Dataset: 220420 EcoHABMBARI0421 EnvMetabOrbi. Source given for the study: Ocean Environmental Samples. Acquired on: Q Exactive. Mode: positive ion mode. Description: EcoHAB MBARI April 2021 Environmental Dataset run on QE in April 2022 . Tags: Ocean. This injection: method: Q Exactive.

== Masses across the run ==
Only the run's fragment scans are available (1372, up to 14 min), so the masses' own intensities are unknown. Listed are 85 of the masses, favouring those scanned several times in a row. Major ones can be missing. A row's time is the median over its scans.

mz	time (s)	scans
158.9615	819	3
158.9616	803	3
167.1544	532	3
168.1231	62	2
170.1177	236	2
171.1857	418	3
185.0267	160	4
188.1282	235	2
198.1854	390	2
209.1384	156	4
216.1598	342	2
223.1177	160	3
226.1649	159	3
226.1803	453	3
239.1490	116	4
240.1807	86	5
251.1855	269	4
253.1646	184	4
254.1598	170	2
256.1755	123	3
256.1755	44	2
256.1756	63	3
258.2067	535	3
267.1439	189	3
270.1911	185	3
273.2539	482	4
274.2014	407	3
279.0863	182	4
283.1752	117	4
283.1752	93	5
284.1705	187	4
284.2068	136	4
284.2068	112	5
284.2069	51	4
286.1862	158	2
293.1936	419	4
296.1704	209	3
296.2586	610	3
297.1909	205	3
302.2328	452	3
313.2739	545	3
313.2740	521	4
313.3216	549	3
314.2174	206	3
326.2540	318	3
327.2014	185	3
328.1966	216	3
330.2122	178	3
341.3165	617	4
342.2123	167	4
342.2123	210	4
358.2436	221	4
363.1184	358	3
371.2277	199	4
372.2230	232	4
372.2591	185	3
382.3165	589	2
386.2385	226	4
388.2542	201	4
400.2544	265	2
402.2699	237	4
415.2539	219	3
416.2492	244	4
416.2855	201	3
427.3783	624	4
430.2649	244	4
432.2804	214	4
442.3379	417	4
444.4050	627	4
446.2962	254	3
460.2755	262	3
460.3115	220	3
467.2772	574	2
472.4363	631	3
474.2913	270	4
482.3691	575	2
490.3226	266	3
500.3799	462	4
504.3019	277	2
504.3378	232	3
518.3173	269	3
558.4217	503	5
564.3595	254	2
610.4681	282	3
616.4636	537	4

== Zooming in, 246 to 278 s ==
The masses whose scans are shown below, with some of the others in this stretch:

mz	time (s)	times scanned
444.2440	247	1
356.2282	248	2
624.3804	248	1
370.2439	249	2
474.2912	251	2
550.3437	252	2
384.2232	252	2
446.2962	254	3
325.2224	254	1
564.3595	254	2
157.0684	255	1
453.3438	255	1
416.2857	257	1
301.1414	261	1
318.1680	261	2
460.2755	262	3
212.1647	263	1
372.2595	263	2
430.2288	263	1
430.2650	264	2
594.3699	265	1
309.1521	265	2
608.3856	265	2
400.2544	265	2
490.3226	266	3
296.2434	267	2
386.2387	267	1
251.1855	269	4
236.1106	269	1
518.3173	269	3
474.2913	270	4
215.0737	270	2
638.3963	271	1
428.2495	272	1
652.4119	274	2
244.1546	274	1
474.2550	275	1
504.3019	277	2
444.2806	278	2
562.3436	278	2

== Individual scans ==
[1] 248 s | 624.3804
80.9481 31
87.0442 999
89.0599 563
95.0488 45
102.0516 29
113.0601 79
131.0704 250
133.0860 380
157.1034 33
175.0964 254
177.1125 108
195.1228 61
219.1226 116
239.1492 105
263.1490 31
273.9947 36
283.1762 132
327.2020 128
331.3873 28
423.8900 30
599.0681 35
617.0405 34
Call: Small ions: 133.0860 C6H13O3+, 131.0704 C6H11O3+, 113.0601 C6H9O2+, 89.0599 C4H9O2+, 87.0442 C4H7O2+.

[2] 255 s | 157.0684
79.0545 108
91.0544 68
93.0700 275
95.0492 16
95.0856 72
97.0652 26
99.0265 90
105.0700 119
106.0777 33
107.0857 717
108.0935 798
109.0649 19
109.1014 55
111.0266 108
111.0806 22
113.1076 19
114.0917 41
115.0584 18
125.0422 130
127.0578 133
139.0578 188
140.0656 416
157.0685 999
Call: Ion C8H13OS+, likely [M+H]+ of C8H12OS; structure open. Confidence 0.86.
Assigned peaks: m/z 79.0545 C6H7+ loss of C2H6OS; m/z 91.0544 C7H7+; m/z 93.0700 C7H9+ loss of CH4OS; m/z 95.0856 C7H11+ loss of CH2OS; m/z 99.0265 C5H7S+ loss of C3H6O; m/z 105.0700 C8H9+; m/z 107.0857 C8H11+ loss of H2OS; m/z 109.1014 C8H13+ loss of OS; m/z 111.0266 C6H7S+ loss of C2H6O; m/z 125.0422 C7H9S+ loss of CH4O; m/z 127.0578 C7H11S+ loss of CH2O; m/z 139.0578 C8H11S+ loss of H2O; m/z 157.0685 C8H13OS+ precursor

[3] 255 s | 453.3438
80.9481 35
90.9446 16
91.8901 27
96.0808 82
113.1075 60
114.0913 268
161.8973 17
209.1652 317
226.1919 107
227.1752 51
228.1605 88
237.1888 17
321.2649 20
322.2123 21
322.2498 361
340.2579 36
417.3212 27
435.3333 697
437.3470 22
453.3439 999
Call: The ion is C24H45N4O4+. Confidence 0.99.
Assigned peaks: m/z 96.0808 C6H10N+; m/z 113.1075 C6H13N2+; m/z 114.0913 C6H12NO+; m/z 209.1652 C12H21N2O+; m/z 226.1919 C12H24N3O+; m/z 227.1752 C12H23N2O2+; m/z 228.1605 C12H22NO3+; m/z 322.2498 C18H32N3O2+; m/z 435.3333 C24H43N4O3+ loss of H2O; m/z 453.3439 C24H45N4O4+ precursor

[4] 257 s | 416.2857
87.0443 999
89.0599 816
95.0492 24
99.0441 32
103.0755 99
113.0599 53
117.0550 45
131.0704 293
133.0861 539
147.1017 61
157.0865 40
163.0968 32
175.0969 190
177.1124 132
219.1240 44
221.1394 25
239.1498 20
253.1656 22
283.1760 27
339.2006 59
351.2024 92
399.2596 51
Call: Ion formula probably C18H42NO9+. Confidence 0.56.
Assigned peaks: m/z 87.0443 C4H7O2+; m/z 89.0599 C4H9O2+; m/z 103.0755 C5H11O2+; m/z 113.0599 C6H9O2+; m/z 117.0550 C5H9O3+; m/z 131.0704 C6H11O3+; m/z 133.0861 C6H13O3+; m/z 147.1017 C7H15O3+; m/z 157.0865 C8H13O3+; m/z 175.0969 C8H15O4+; m/z 177.1124 C8H17O4+; m/z 339.2006 C15H31O8+; m/z 399.2596 C18H39O9+ loss of NH3
Possible structures for C18H38O9 [M+NH4]+ (probability): CCOC(COCCOCCOCCOCCOCCOCCO)OCC (in silico), p=0.12; not listed, p=0.88

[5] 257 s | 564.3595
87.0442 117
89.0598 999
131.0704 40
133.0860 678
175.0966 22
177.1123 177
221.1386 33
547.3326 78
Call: [M+NH4]+ of dodecaethylene glycol (C24H50O13); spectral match. OCCOCCOCCOCCOCCOCCOCCOCCOCCOCCOCCOCCO.
Assigned peaks: m/z 87.0442 C4H7O2+; m/z 89.0598 C4H9O2+ (*CCOCCO); m/z 131.0704 C6H11O3+; m/z 133.0860 C6H13O3+ (*CCOCCOCCO); m/z 175.0966 C8H15O4+; m/z 177.1123 C8H17O4+ (*CCOCCOCCOCCO); m/z 221.1386 C10H21O5+ (*CCOCCOCCOCCOCCO); m/z 547.3326 C24H51O13+ loss of NH3

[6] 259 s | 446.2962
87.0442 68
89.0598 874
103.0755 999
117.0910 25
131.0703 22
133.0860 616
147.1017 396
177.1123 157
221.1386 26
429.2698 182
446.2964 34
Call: Ion C19H44NO10+, likely [M+NH4]+ of C19H40O10; structure open. Confidence 0.99. Likely class: Organooxygen compounds.
Assigned peaks: m/z 87.0442 C4H7O2+; m/z 89.0598 C4H9O2+; m/z 103.0755 C5H11O2+; m/z 133.0860 C6H13O3+; m/z 147.1017 C7H15O3+; m/z 177.1123 C8H17O4+; m/z 429.2698 C19H41O10+ loss of NH3; m/z 446.2964 C19H44NO10+ precursor
Possible structures for C19H40O10 [M+NH4]+ (probability): nonaethylene glycol monomethyl ether, COCCOCCOCCOCCOCCOCCOCCOCCOCCO, p=0.50; not listed, p=0.50

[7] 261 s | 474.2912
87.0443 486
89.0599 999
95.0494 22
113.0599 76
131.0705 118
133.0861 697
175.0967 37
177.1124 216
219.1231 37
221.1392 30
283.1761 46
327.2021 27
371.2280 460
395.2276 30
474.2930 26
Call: Ion C20H44NO11+, likely [M+NH4]+ of C20H40O11; structure open. Confidence 0.88.
Assigned peaks: m/z 87.0443 C4H7O2+; m/z 89.0599 C4H9O2+; m/z 113.0599 C6H9O2+; m/z 131.0705 C6H11O3+; m/z 133.0861 C6H13O3+; m/z 177.1124 C8H17O4+; m/z 283.1761 C12H27O7+; m/z 371.2280 C16H35O9+; m/z 474.2930 C20H44NO11+ precursor
Possible structures for C20H40O11 [M+NH4]+ (probability): O=C(O)CCCOCCOCCOCCOCCOCCOCCOCCOCCO (in silico), p=0.07; COC(=O)CCOCCOCCOCCOCCOCCOCCOCCOCCO, p=0.06; not listed, p=0.87

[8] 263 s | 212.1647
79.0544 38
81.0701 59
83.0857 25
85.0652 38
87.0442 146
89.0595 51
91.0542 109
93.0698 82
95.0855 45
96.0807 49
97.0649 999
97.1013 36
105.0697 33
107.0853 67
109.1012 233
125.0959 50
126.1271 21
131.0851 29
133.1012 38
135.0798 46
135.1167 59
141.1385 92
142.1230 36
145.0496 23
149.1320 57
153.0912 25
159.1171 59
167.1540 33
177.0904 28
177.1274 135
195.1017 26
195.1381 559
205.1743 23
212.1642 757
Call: The ion is C12H22NO2+. Confidence 0.99.
Assigned peaks: m/z 81.0701 C6H9+; m/z 87.0442 C4H7O2+; m/z 91.0542 C7H7+; m/z 93.0698 C7H9+; m/z 95.0855 C7H11+; m/z 96.0807 C6H10N+; m/z 97.0649 C6H9O+; m/z 107.0853 C8H11+; m/z 109.1012 C8H13+; m/z 125.0959 C8H13O+ loss of C4H9NO; m/z 135.0798 C9H11O+; m/z 135.1167 C10H15+ loss of C2H7NO2; m/z 149.1320 C11H17+ loss of CH5NO2; m/z 159.1171 C12H15+ loss of 2 H2O + NH3; m/z 177.1274 C12H17O+ loss of H2O + NH3; m/z 195.1381 C12H19O2+ loss of NH3; m/z 212.1642 C12H22NO2+ precursor

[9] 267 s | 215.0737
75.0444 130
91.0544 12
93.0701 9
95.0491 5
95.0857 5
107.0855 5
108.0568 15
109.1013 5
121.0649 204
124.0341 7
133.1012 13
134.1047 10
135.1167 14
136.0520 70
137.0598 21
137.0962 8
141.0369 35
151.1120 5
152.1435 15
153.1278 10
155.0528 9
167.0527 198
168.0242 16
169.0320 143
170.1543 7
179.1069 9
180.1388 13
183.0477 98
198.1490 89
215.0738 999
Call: Ion C10H15O3S+, likely [M+H]+ of C10H14O3S; structure open. Confidence 0.96.
Assigned peaks: m/z 75.0444 C3H7O2+; m/z 91.0544 C7H7+; m/z 93.0701 C7H9+; m/z 121.0649 C8H9O+ loss of C2H6O2S; m/z 133.1012 C10H13+ loss of H2O3S; m/z 135.1167 C10H15+ loss of SO3; m/z 136.0520 C8H8O2+•; m/z 137.0598 C8H9O2+ loss of C2H6OS; m/z 141.0369 C7H9OS+ loss of C3H6O2; m/z 155.0528 C8H11OS+ loss of C2H4O2; m/z 167.0527 C9H11OS+ loss of CH4O2; m/z 169.0320 C8H9O2S+ loss of C2H6O; m/z 183.0477 C9H11O2S+ loss of CH4O; m/z 215.0738 C10H15O3S+ precursor
Possible structures for C10H14O3S [M+H]+ (probability): COC(OC)c1ccc(S(C)=O)cc1 (in silico), p=0.14; not listed, p=0.86

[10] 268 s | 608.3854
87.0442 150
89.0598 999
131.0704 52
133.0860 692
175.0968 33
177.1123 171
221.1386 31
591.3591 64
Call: Level 3: C26H54O14 | [M+NH4]+ | HO-PEG13-OH or isomer | OCCOCCOCCOCCOCCOCCOCCOCCOCCOCCOCCOCCOCCO.
Assigned peaks: m/z 87.0442 C4H7O2+; m/z 89.0598 C4H9O2+; m/z 133.0860 C6H13O3+; m/z 177.1123 C8H17O4+; m/z 221.1386 C10H21O5+

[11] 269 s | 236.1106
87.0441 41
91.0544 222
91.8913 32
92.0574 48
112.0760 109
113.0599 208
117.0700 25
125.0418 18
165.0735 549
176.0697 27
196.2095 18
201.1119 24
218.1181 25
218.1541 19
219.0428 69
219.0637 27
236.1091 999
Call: Small ions: 112.0760 C6H10NO+, 91.0544 C7H7+.

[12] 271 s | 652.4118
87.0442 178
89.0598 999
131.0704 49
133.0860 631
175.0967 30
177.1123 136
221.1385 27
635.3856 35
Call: Level 3: C28H58O15 | [M+NH4]+ | HO-PEG14-OH or isomer | C(COCCOCCOCCOCCOCCOCCOCCOCCOCCO)OCCOCCOCCOCCO.
Assigned peaks: m/z 87.0442 C4H7O2+; m/z 89.0598 C4H9O2+; m/z 131.0704 C6H11O3+; m/z 133.0860 C6H13O3+; m/z 175.0967 C8H15O4+; m/z 177.1123 C8H17O4+; m/z 221.1385 C10H21O5+; m/z 635.3856 C28H59O15+ loss of NH3

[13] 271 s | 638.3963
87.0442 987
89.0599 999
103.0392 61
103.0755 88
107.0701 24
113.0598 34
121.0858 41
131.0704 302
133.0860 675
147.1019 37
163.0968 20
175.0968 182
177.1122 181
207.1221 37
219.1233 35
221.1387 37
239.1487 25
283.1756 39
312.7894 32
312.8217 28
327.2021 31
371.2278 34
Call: Ion C27H60NO15+, likely [M+NH4]+ of C27H56O15; structure open. Confidence 0.71.
Assigned peaks: m/z 87.0442 C4H7O2+; m/z 89.0599 C4H9O2+; m/z 103.0392 C4H7O3+; m/z 103.0755 C5H11O2+; m/z 121.0858 C5H13O3+; m/z 131.0704 C6H11O3+; m/z 133.0860 C6H13O3+; m/z 175.0968 C8H15O4+; m/z 177.1122 C8H17O4+

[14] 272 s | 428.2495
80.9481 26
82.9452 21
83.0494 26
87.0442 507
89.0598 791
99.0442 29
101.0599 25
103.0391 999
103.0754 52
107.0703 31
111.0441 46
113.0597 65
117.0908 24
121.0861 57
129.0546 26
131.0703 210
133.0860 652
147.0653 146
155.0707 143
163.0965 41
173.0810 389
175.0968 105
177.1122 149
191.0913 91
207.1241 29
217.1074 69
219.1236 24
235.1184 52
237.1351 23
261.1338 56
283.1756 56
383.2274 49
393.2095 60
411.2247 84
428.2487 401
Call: Ion C18H38NO10+, likely [M+NH4]+ of C18H34O10; structure open. Confidence 0.87.
Assigned peaks: m/z 87.0442 C4H7O2+; m/z 89.0598 C4H9O2+; m/z 103.0391 C4H7O3+; m/z 103.0754 C5H11O2+; m/z 111.0441 C6H7O2+; m/z 113.0597 C6H9O2+; m/z 121.0861 C5H13O3+; m/z 131.0703 C6H11O3+; m/z 133.0860 C6H13O3+; m/z 147.0653 C6H11O4+; m/z 155.0707 C8H11O3+; m/z 163.0965 C7H15O4+; m/z 173.0810 C8H13O4+; m/z 175.0968 C8H15O4+; m/z 177.1122 C8H17O4+; m/z 191.0913 C8H15O5+; m/z 217.1074 C10H17O5+; m/z 235.1184 C10H19O6+; m/z 283.1756 C12H27O7+; m/z 383.2274 C17H35O9+ loss of CH3NO; m/z 428.2487 C18H38NO10+ precursor
Possible structures for C18H34O10 [M+NH4]+ (probability): O=C1COCCOCCOCCOCCOCCOCCOCCOCCO1 (in silico), p=0.19; not listed, p=0.81

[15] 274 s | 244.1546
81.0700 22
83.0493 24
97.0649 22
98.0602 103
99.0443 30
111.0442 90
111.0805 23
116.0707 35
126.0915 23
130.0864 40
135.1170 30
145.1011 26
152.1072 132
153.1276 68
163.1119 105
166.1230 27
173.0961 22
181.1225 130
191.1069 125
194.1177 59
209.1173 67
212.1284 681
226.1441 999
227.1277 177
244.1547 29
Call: The ion is C12H22NO4+. Confidence 1.00.
Assigned peaks: m/z 98.0602 C5H8NO+; m/z 111.0442 C6H7O2+; m/z 152.1072 C9H14NO+ loss of C3H8O3; m/z 153.1276 C10H17O+ loss of C2H5NO3; m/z 163.1119 C11H15O+; m/z 181.1225 C11H17O2+ loss of CH5NO2; m/z 191.1069 C12H15O2+ loss of 2 H2O + NH3; m/z 194.1177 C11H16NO2+; m/z 209.1173 C12H17O3+ loss of H2O + NH3; m/z 212.1284 C11H18NO3+ loss of CH4O; m/z 226.1441 C12H20NO3+ loss of H2O; m/z 227.1277 C12H19O4+ loss of NH3; m/z 244.1547 C12H22NO4+ precursor

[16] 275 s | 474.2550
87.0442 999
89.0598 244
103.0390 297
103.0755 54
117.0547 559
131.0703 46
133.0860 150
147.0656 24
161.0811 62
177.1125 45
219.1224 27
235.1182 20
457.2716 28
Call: Ion C19H40NO12+, likely [M+NH4]+ of C19H36O12; structure open. Confidence 0.94.
Assigned peaks: m/z 87.0442 C4H7O2+; m/z 89.0598 C4H9O2+; m/z 103.0390 C4H7O3+; m/z 103.0755 C5H11O2+; m/z 117.0547 C5H9O3+; m/z 131.0703 C6H11O3+; m/z 133.0860 C6H13O3+; m/z 161.0811 C7H13O4+; m/z 177.1125 C8H17O4+
Possible structures for C19H36O12 [M+NH4]+ (probability): COC(=O)COCCOCCOCCOCCOCCOCCOCCOCC(=O)O, p=0.46; not listed, p=0.54

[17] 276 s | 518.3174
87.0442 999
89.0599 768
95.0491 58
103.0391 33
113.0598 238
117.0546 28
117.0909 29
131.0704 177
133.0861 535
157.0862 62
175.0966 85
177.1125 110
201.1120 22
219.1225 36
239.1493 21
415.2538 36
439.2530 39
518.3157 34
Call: Ion C22H48NO12+, likely [M+NH4]+ of C22H44O12; structure open. Confidence 0.96.
Assigned peaks: m/z 87.0442 C4H7O2+; m/z 89.0599 C4H9O2+; m/z 95.0491 C6H7O+; m/z 113.0598 C6H9O2+; m/z 131.0704 C6H11O3+; m/z 133.0861 C6H13O3+; m/z 157.0862 C8H13O3+; m/z 175.0966 C8H15O4+; m/z 177.1125 C8H17O4+; m/z 518.3157 C22H48NO12+ precursor
Possible structures for C22H44O12 [M+NH4]+ (probability): CC(=O)OCCOCCOCCOCCOCCOCCOCCOCCOCCOCCO (in silico), p=0.21; COC(=O)CCOCCOCCOCCOCCOCCOCCOCCOCCOCCO, p=0.03; not listed, p=0.76

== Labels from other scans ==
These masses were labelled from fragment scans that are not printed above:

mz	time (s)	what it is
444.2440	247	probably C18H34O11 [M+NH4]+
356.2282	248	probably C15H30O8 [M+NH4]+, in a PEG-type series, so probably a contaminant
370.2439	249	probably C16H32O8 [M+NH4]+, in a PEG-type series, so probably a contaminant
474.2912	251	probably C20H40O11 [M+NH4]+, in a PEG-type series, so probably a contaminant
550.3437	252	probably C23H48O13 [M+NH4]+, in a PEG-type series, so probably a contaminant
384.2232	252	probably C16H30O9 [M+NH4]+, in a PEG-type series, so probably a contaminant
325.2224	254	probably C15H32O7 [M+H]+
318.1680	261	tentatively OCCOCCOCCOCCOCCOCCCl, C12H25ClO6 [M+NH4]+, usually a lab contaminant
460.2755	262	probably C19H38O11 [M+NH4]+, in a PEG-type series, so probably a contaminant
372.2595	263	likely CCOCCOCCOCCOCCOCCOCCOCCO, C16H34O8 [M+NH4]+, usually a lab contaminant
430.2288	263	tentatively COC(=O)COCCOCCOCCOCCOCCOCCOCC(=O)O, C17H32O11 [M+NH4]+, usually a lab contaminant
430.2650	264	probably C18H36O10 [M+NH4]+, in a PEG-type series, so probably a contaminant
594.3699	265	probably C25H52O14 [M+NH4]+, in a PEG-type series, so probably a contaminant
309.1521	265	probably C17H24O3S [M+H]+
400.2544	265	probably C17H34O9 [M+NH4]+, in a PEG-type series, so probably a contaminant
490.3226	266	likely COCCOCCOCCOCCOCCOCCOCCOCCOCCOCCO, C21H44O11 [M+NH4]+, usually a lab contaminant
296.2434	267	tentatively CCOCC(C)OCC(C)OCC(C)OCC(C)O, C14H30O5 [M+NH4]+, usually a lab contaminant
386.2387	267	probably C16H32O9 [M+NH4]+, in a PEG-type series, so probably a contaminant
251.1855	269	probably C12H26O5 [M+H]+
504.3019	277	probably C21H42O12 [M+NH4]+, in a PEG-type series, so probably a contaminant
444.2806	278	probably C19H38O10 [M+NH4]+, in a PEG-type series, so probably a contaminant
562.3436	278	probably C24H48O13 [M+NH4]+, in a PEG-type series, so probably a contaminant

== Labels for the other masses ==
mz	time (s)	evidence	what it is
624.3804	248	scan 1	not assigned
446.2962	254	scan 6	probably C19H40O10 [M+NH4]+, in a PEG-type series, so probably a contaminant
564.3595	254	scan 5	putatively dodecaethylene glycol, C24H50O13 [M+NH4]+, usually a lab contaminant
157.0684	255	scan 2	probably C8H12OS [M+H]+
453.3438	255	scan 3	C24H45N4O4+
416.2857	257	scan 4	tentatively C18H42NO9+, in a PEG-type series, so probably a contaminant
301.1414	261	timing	probably [M+H]+ of the molecule that gives 318.1680 (tentatively OCCOCCOCCOCCOCCOCCCl), usually a lab contaminant
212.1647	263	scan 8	C12H22NO2+
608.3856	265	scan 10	tentatively HO-PEG13-OH or an isomer, C26H54O14 [M+NH4]+, usually a lab contaminant
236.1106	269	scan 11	not assigned
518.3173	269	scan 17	probably C22H44O12 [M+NH4]+, in a PEG-type series, so probably a contaminant
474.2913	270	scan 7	probably C20H40O11 [M+NH4]+, in a PEG-type series, so probably a contaminant
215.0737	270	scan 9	probably C10H14O3S [M+H]+
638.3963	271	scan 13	probably C27H56O15 [M+NH4]+, in a PEG-type series, so probably a contaminant
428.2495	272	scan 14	probably C18H34O10 [M+NH4]+, in a PEG-type series, so probably a contaminant
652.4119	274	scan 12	tentatively HO-PEG14-OH or an isomer, C28H58O15 [M+NH4]+, usually a lab contaminant
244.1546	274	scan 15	C12H22NO4+
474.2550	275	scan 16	probably C19H36O12 [M+NH4]+

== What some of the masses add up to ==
- At 261 s, 2 masses probably come from one molecule, tentatively OCCOCCOCCOCCOCCOCCCl (C12H25ClO6), usually a lab contaminant: 318.1680 [M+NH4]+ and 301.1414 [M+H]+.